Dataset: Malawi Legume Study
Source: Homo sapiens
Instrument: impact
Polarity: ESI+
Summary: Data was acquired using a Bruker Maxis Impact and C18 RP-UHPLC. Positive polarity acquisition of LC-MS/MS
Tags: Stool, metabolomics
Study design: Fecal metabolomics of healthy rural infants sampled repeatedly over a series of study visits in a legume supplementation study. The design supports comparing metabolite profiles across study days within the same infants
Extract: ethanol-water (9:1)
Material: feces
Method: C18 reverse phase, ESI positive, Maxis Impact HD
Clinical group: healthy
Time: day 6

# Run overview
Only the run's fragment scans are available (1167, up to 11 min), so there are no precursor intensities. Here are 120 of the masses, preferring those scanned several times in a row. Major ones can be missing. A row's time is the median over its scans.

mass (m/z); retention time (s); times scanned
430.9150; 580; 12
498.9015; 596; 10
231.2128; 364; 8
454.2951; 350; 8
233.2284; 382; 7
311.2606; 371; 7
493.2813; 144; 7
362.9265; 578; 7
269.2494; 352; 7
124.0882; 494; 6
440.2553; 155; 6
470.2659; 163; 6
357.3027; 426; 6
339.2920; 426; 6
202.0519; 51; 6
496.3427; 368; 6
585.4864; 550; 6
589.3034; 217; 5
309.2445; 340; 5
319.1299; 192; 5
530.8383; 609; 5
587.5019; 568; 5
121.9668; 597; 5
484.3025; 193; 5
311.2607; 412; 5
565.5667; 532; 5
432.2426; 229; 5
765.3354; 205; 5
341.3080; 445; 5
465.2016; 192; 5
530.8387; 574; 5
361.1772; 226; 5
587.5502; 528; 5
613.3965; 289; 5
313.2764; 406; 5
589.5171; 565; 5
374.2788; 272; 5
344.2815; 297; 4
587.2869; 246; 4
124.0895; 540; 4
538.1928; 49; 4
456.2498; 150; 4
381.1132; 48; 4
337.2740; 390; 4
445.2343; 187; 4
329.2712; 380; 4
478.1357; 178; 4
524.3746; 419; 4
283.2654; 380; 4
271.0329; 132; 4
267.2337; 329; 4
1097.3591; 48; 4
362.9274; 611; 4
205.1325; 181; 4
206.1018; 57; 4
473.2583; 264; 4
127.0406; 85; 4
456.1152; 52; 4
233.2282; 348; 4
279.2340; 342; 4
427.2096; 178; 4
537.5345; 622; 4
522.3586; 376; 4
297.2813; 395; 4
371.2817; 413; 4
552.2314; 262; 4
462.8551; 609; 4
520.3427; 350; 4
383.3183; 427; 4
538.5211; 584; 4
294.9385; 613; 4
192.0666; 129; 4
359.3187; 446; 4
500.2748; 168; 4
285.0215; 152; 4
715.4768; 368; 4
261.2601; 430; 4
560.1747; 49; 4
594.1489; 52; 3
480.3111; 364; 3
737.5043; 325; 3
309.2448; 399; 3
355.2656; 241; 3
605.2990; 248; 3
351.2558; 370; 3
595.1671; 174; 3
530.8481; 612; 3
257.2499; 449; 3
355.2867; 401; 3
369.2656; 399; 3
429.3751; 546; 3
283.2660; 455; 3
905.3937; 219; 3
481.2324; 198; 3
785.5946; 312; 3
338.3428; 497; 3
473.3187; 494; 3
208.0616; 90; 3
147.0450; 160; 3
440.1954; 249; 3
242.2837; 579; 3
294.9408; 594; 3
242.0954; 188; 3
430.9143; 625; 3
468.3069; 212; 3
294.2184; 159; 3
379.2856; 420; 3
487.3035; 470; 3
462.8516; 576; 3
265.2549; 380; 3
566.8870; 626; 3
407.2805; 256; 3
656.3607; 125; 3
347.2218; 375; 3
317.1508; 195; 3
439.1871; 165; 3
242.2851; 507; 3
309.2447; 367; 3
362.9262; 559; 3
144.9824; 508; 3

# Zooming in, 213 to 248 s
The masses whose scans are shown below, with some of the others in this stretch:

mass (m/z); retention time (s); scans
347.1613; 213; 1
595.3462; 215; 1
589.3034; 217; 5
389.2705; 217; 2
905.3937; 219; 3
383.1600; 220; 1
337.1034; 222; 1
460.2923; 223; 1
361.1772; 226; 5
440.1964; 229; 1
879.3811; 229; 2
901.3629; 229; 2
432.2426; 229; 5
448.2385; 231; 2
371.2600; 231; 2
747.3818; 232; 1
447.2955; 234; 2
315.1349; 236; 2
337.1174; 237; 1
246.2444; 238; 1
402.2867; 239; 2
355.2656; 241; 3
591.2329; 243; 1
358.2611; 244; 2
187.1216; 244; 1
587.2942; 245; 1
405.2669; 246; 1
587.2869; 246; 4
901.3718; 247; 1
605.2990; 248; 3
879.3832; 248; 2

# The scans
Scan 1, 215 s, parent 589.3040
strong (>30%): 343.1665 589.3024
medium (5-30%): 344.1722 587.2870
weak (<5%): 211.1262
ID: Tentatively C=CC1=C(C)C(CC2=NC(=Cc3[nH]c(CC4NC(=O)C(C)=C4CC)c(C)c3CCC(=O)O)C(CCC(=O)O)=C2C)NC1=O (C33H40N4O6, [M+H]+). (p = 0.59). Class: Tetrapyrroles and derivatives.
Peaks:
- 343.1665: C19H23N2O4+
- 589.3024: precursor
Ranked candidates for C33H40N4O6 [M+H]+:
- C=CC1=C(C)C(CC2=NC(=Cc3[nH]c(CC4NC(=O)C(C)=C4CC)c(C)c3CCC(=O)O)C(CCC(=O)O)=C2C)NC1=O, p=59%
- none of these, p=41%

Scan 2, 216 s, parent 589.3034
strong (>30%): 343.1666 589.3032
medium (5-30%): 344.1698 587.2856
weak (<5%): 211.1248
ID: Tentatively C=CC1=C(C)C(CC2=NC(=Cc3[nH]c(CC4NC(=O)C(C)=C4CC)c(C)c3CCC(=O)O)C(CCC(=O)O)=C2C)NC1=O (C33H40N4O6, [M+H]+). (p = 0.59). Class: Tetrapyrroles and derivatives.
Peaks:
- 211.1248: C14H15N2+
- 343.1666: C19H23N2O4+
- 589.3032: precursor
Ranked candidates for C33H40N4O6 [M+H]+:
- C=CC1=C(C)C(CC2=NC(=Cc3[nH]c(CC4NC(=O)C(C)=C4CC)c(C)c3CCC(=O)O)C(CCC(=O)O)=C2C)NC1=O, p=59%
- none of these, p=41%

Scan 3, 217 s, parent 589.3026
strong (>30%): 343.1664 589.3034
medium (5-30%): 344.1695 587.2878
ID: Tentatively C=CC1=C(C)C(CC2=NC(=Cc3[nH]c(CC4NC(=O)C(C)=C4CC)c(C)c3CCC(=O)O)C(CCC(=O)O)=C2C)NC1=O (C33H40N4O6, [M+H]+). (p = 0.59). Class: Tetrapyrroles and derivatives.
Peaks:
- 343.1664: C19H23N2O4+
- 589.3034: precursor
Ranked candidates for C33H40N4O6 [M+H]+:
- C=CC1=C(C)C(CC2=NC(=Cc3[nH]c(CC4NC(=O)C(C)=C4CC)c(C)c3CCC(=O)O)C(CCC(=O)O)=C2C)NC1=O, p=59%
- none of these, p=41%

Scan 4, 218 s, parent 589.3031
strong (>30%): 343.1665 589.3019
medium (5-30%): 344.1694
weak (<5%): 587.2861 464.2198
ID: Tentatively C=CC1=C(C)C(CC2=NC(=Cc3[nH]c(CC4NC(=O)C(C)=C4CC)c(C)c3CCC(=O)O)C(CCC(=O)O)=C2C)NC1=O (C33H40N4O6, [M+H]+). (p = 0.59). Class: Tetrapyrroles and derivatives.
Peaks:
- 343.1665: C19H23N2O4+
- 464.2198: C26H30N3O5+
- 589.3019: precursor
Ranked candidates for C33H40N4O6 [M+H]+:
- C=CC1=C(C)C(CC2=NC(=Cc3[nH]c(CC4NC(=O)C(C)=C4CC)c(C)c3CCC(=O)O)C(CCC(=O)O)=C2C)NC1=O, p=59%
- none of these, p=41%

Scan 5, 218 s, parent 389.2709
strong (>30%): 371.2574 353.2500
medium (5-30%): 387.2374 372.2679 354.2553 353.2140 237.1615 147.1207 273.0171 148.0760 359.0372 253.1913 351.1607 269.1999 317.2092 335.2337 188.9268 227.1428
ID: Ion formula C24H37O4+; adduct and structure open.

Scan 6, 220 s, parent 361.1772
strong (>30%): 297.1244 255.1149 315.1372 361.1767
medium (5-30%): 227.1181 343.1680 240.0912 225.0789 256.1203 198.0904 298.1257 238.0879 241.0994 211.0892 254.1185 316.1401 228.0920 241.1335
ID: Ion formula probably C19H25N2O5+. A better scan would help confirm this. (p = 0.73).
Peaks:
- 198.0904: C10H14O4+•
- 211.0892: C13H11N2O+
- 225.0789: C11H13O5+
- 227.1181: C14H15N2O+
- 240.0912: C14H12N2O2+•
- 241.0994: C14H13N2O2+
- 241.1335: C15H17N2O+
- 254.1185: C16H16NO2+
- 255.1149: C15H15N2O2+
- 297.1244: C17H17N2O3+
- 315.1372: C17H19N2O4+
- 343.1680: C19H23N2O4+
- 361.1767: precursor
Ranked candidates for C19H24N2O5 [M+H]+:
- CCOC(=O)C(=NO)C1=NC2(CCCC2)Cc2cc(OC)c(OC)cc21, p=24%
- CCOC(=O)c1cnc2c(OC)cccc2c1NCCCCCC(=O)O, p=3%
- none of these, p=73%

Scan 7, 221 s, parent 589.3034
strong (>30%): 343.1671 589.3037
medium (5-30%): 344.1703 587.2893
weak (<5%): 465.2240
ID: Tentatively C=CC1=C(C)C(CC2=NC(=Cc3[nH]c(CC4NC(=O)C(C)=C4CC)c(C)c3CCC(=O)O)C(CCC(=O)O)=C2C)NC1=O (C33H40N4O6, [M+H]+). (p = 0.59). Class: Tetrapyrroles and derivatives.
Peaks:
- 343.1671: C19H23N2O4+
- 465.2240: C30H29N2O3+
- 589.3037: precursor
Ranked candidates for C33H40N4O6 [M+H]+:
- C=CC1=C(C)C(CC2=NC(=Cc3[nH]c(CC4NC(=O)C(C)=C4CC)c(C)c3CCC(=O)O)C(CCC(=O)O)=C2C)NC1=O, p=59%
- none of these, p=41%

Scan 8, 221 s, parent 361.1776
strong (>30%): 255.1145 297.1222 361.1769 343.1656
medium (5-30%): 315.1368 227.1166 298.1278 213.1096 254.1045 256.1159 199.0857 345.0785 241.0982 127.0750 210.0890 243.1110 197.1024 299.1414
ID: C19H25N2O5+; most likely C19H24N2O5 as [M+H]+. No structure assigned. (p = 0.77).
Peaks:
- 127.0750: C7H11O2+
- 227.1166: C11H17NO4+•
- 241.0982: C14H13N2O2+
- 254.1045: C12H16NO5+
- 255.1145: C15H15N2O2+
- 299.1414: C17H19N2O3+
- 315.1368: C17H19N2O4+
- 343.1656: C19H23N2O4+
- 361.1769: precursor
Ranked candidates for C19H24N2O5 [M+H]+:
- CCOC(=O)C(=NO)C1=NC2(CCCC2)Cc2cc(OC)c(OC)cc21, p=39%
- CCOC(=O)c1cnc2c(OC)cccc2c1NCCCCCC(=O)O, p=16%
- none of these, p=45%

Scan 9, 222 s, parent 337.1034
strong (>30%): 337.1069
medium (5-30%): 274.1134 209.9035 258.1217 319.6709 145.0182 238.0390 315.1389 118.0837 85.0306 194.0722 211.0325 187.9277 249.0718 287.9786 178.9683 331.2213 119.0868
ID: Ion formula probably C18H18NaO5+. This ion alone may not settle the call.

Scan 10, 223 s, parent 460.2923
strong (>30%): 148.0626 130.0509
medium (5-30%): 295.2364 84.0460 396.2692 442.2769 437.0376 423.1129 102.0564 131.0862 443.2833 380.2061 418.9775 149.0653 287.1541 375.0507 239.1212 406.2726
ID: Ion formula probably C23H42NO8+. (p = 0.77).
Peaks:
- 84.0460: C4H6NO+
- 102.0564: C4H8NO2+
- 130.0509: C5H8NO3+
- 131.0862: C10H11+
- 148.0626: C5H10NO4+

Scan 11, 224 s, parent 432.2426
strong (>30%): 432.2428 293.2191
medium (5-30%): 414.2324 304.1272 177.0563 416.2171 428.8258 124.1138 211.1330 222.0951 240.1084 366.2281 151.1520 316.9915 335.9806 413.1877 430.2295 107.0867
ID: Losses from the precursor: H2O to 414.2324. Low-mass fragments fit 124.1138 C8H14N+, 107.0867 C8H11+.

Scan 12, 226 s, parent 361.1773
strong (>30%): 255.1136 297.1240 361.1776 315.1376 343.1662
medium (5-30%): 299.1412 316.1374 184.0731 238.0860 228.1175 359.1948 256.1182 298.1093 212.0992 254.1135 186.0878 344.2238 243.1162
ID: Ion formula probably C19H25N2O5+. (p = 0.58).
Peaks:
- 228.1175: C15H16O2+•
- 238.0860: C12H14O5+•
- 243.1162: C14H15N2O2+
- 255.1136: C15H15N2O2+
- 297.1240: C17H17N2O3+
- 298.1093: C17H16NO4+
- 299.1412: C17H19N2O3+
- 315.1376: C17H19N2O4+
- 343.1662: C19H23N2O4+
- 361.1776: precursor
Ranked candidates for C19H24N2O5 [M+H]+:
- CCOC(=O)C(=NO)C1=NC2(CCCC2)Cc2cc(OC)c(OC)cc21, p=39%
- CCOC(=O)c1cnc2c(OC)cccc2c1NCCCCCC(=O)O, p=4%
- none of these, p=57%

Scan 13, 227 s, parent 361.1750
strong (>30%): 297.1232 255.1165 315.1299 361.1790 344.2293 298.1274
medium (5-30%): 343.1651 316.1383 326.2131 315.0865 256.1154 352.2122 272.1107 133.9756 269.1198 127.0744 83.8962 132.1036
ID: Ion formula probably C19H25N2O5+. A better scan would help confirm this.

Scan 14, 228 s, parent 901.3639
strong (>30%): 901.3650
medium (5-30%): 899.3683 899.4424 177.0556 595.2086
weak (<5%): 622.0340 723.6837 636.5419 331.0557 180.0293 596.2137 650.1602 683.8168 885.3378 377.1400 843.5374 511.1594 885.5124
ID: Ion formula probably C48H54N4NaO12+. This ion alone may not settle the call.

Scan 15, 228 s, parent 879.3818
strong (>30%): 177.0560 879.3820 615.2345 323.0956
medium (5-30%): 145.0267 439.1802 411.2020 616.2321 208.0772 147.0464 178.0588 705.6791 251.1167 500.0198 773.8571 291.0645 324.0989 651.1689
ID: Ion formula probably C48H55N4O12+. A better scan would help confirm this. (p = 0.72).
Peaks:
- 145.0267: C4H5N2O4+
- 177.0560: C10H9O3+
- 208.0772: C14H10NO+
- 251.1167: C11H15N4O3+
- 291.0645: C13H11N2O6+
- 616.2321: C33H34N3O9+
- 651.1689: C35H27N2O11+
- 879.3820: precursor

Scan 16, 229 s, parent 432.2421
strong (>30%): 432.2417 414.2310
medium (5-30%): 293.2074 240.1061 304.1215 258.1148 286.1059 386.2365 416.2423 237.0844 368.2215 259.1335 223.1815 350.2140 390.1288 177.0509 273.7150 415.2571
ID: Losses from the precursor: H2O to 414.2310, CH2O2 to 386.2365.

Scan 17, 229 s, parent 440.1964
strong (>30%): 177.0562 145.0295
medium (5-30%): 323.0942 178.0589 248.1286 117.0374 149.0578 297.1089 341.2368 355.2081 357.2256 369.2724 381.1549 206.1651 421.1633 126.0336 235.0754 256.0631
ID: Ion formula probably C21H30NO9+. A better scan would help confirm this. (p = 0.69).
Peaks:
- 145.0295: C9H5O2+
- 177.0562: C10H9O3+
- 235.0754: C16H11O2+
- 248.1286: C14H18NO3+
- 323.0942: C19H15O5+
- 381.1549: C19H25O8+

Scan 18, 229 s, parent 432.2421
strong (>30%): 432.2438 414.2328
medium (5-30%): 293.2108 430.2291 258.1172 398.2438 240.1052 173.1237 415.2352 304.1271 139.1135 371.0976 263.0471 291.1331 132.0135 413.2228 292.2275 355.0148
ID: Losses from the precursor: H2O to 414.2328. Low-mass fragments fit 139.1135 C9H15O+.

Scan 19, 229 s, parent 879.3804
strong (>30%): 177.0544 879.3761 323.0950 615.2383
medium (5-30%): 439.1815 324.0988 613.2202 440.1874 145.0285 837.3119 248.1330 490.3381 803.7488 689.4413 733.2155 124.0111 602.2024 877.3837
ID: Ion formula probably C48H55N4O12+. A better scan would help confirm this. (p = 0.72).
Peaks:
- 145.0285: C9H5O2+
- 177.0544: C8H7N3O2+•
- 248.1330: C17H16N2+•
- 324.0988: C17H14N3O4+

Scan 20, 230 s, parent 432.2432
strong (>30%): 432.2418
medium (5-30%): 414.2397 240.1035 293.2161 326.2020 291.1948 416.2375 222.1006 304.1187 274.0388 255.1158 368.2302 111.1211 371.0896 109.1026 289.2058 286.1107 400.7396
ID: Losses from the precursor: CH2O2 + H2O to 368.2302. Low-mass fragments fit 109.1026 C8H13+.

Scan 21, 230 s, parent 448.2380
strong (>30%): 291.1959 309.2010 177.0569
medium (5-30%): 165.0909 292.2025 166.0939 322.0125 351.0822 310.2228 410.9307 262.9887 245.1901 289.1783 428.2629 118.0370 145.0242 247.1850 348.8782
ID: Ion formula probably C21H38NO7S+. A better scan would help confirm this. (p = 0.81).
Peaks:
- 165.0909: C10H13O2+
- 177.0569: C10H9O3+
- 245.1901: C17H25O+
- 291.1959: C18H27O3+

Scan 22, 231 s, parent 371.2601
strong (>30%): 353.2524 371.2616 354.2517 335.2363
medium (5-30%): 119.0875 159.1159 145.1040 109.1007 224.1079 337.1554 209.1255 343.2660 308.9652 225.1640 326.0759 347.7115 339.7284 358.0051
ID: Ion formula C24H35O3+; adduct and structure open.

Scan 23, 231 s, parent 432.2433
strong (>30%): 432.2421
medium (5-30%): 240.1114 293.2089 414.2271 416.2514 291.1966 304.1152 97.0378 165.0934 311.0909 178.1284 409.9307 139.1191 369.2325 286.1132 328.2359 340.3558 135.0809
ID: Ion formula probably C21H38NO6S+. This spectrum alone may not be enough to confirm it.

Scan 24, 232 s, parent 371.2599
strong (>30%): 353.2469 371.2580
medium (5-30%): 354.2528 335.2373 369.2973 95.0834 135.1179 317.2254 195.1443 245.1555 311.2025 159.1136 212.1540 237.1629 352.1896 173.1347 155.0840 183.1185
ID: Ion formula C24H35O3+; adduct and structure open. A better scan would help confirm this.

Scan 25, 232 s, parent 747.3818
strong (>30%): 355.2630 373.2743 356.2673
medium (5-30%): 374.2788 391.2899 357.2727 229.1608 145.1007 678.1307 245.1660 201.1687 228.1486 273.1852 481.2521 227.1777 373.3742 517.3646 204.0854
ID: C36H59O16+; most likely C36H58O16 as [M+H]+. No structure assigned. (p = 0.76). Class: Steroids and steroid derivatives.
Peaks:
- 229.1608: C16H21O+
- 273.1852: C18H25O2+
- 355.2630: C24H35O2+
- 373.2743: C24H37O3+
- 391.2899: C24H39O4+

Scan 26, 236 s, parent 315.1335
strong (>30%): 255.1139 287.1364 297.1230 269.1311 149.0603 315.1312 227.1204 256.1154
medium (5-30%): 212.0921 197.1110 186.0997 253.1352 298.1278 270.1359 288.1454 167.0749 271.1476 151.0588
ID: Ion formula probably C17H19N2O4+. A better scan would help confirm this.

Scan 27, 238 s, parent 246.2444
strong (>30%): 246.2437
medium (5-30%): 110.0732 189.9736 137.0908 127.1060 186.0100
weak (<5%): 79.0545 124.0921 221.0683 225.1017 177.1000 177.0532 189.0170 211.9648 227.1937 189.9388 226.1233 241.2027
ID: Ion formula probably C14H32NO2+.

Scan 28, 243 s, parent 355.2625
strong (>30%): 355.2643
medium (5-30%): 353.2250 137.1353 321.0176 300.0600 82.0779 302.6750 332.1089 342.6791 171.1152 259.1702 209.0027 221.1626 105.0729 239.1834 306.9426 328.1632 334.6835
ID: Ion formula probably C24H35O2+. A better scan would help confirm this.

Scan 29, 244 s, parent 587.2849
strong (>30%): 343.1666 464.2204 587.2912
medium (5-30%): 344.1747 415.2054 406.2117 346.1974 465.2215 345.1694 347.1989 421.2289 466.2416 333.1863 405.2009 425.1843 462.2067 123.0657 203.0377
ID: C33H39N4O6+; most likely C33H38N4O6 as [M+H]+. No structure assigned. (p = 0.87). Class: Tetrapyrroles and derivatives. A better scan would help confirm this.
Peaks:
- 123.0657: C4H11O4+
- 333.1863: C23H25O2+
- 343.1666: C19H23N2O4+
- 344.1747: C19H24N2O4+•
- 346.1974: C15H28N3O6+
- 347.1989: C19H27N2O4+
- 405.2009: C28H25N2O+
- 406.2117: C21H30N2O6+•
- 425.1843: C22H25N4O5+
- 464.2204: C26H30N3O5+
- 466.2416: C31H32NO3+
- 587.2912: precursor
Ranked candidates for C33H38N4O6 [M+H]+:
- C=CC1=C(C)C(Cc2[nH]c(C=c3[nH]c(=CC4=NC(=O)C(C)C4=CC)c(C)c3CCC(=O)O)c(CCC(=O)O)c2C)NC1=O, p=38%
- none of these, p=62%

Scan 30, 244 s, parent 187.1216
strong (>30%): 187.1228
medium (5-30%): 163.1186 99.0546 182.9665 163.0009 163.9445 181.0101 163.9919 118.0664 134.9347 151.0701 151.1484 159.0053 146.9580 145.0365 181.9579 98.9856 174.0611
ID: Ion formula C10H16N2Na+; adduct and structure open. This ion alone may not settle the call.

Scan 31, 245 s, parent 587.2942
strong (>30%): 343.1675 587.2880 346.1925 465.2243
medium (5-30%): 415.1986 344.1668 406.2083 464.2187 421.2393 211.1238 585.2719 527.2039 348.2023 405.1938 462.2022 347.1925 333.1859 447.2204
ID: C33H39N4O6+; most likely C33H38N4O6 as [M+H]+. No structure assigned. A better scan would help confirm this. (p = 0.73).
Peaks:
- 211.1238: C14H15N2+
- 333.1859: C23H25O2+
- 343.1675: C19H23N2O4+
- 344.1668: C23H22NO2+
- 346.1925: C22H24N3O+
- 347.1925: C14H27N4O6+
- 405.1938: C23H25N4O3+
- 406.2083: C28H26N2O+•
- 415.1986: C21H27N4O5+
- 447.2204: C28H31O5+
- 462.2022: C26H28N3O5+
- 464.2187: C26H30N3O5+
- 587.2880: precursor
Ranked candidates for C33H38N4O6 [M+H]+:
- C=CC1=C(C)C(Cc2[nH]c(C=c3[nH]c(=CC4=NC(=O)C(C)C4=CC)c(C)c3CCC(=O)O)c(CCC(=O)O)c2C)NC1=O, p=33%
- none of these, p=67%

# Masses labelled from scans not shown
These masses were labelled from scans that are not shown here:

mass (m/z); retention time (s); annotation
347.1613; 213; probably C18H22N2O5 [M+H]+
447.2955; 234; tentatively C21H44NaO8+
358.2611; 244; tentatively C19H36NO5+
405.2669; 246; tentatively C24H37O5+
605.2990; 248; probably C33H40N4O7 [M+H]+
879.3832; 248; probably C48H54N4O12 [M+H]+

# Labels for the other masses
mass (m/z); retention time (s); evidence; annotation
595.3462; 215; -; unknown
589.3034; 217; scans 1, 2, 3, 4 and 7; tentatively C=CC1=C(C)C(CC2=NC(=Cc3[nH]c(CC4NC(=O)C(C)=C4CC)c(C)c3CCC(=O)O)C(CCC(=O)O)=C2C)NC1=O, C33H40N4O6 [M+H]+
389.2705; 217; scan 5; probably C24H37O4+
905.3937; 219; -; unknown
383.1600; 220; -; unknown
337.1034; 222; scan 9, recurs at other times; tentatively C18H18NaO5+ (perhaps background, or a peak's tail)
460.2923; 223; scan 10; tentatively C23H42NO8+
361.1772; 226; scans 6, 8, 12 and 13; probably C19H24N2O5 [M+H]+
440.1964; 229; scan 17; tentatively C21H30NO9+
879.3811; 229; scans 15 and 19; tentatively C48H55N4O12+
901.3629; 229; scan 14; tentatively C48H54N4NaO12+
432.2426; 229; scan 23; tentatively C21H38NO6S+
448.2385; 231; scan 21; tentatively C21H38NO7S+
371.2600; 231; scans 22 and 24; probably C24H35O3+
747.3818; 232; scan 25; probably C36H58O16 [M+H]+
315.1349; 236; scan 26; tentatively C17H19N2O4+
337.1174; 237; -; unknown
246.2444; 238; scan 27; tentatively C14H32NO2+
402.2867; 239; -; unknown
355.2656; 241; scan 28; tentatively C24H35O2+
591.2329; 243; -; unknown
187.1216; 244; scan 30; probably C10H16N2Na+
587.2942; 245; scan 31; probably C33H38N4O6 [M+H]+
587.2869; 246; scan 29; probably C33H38N4O6 [M+H]+
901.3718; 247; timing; probably [M+Na]+ of the molecule that gives 879.3832 (C48H54N4O12)

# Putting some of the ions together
- At 248 s, 2 masses probably come from one molecule, C48H54N4O12: 879.3832 [M+H]+ and 901.3718 [M+Na]+.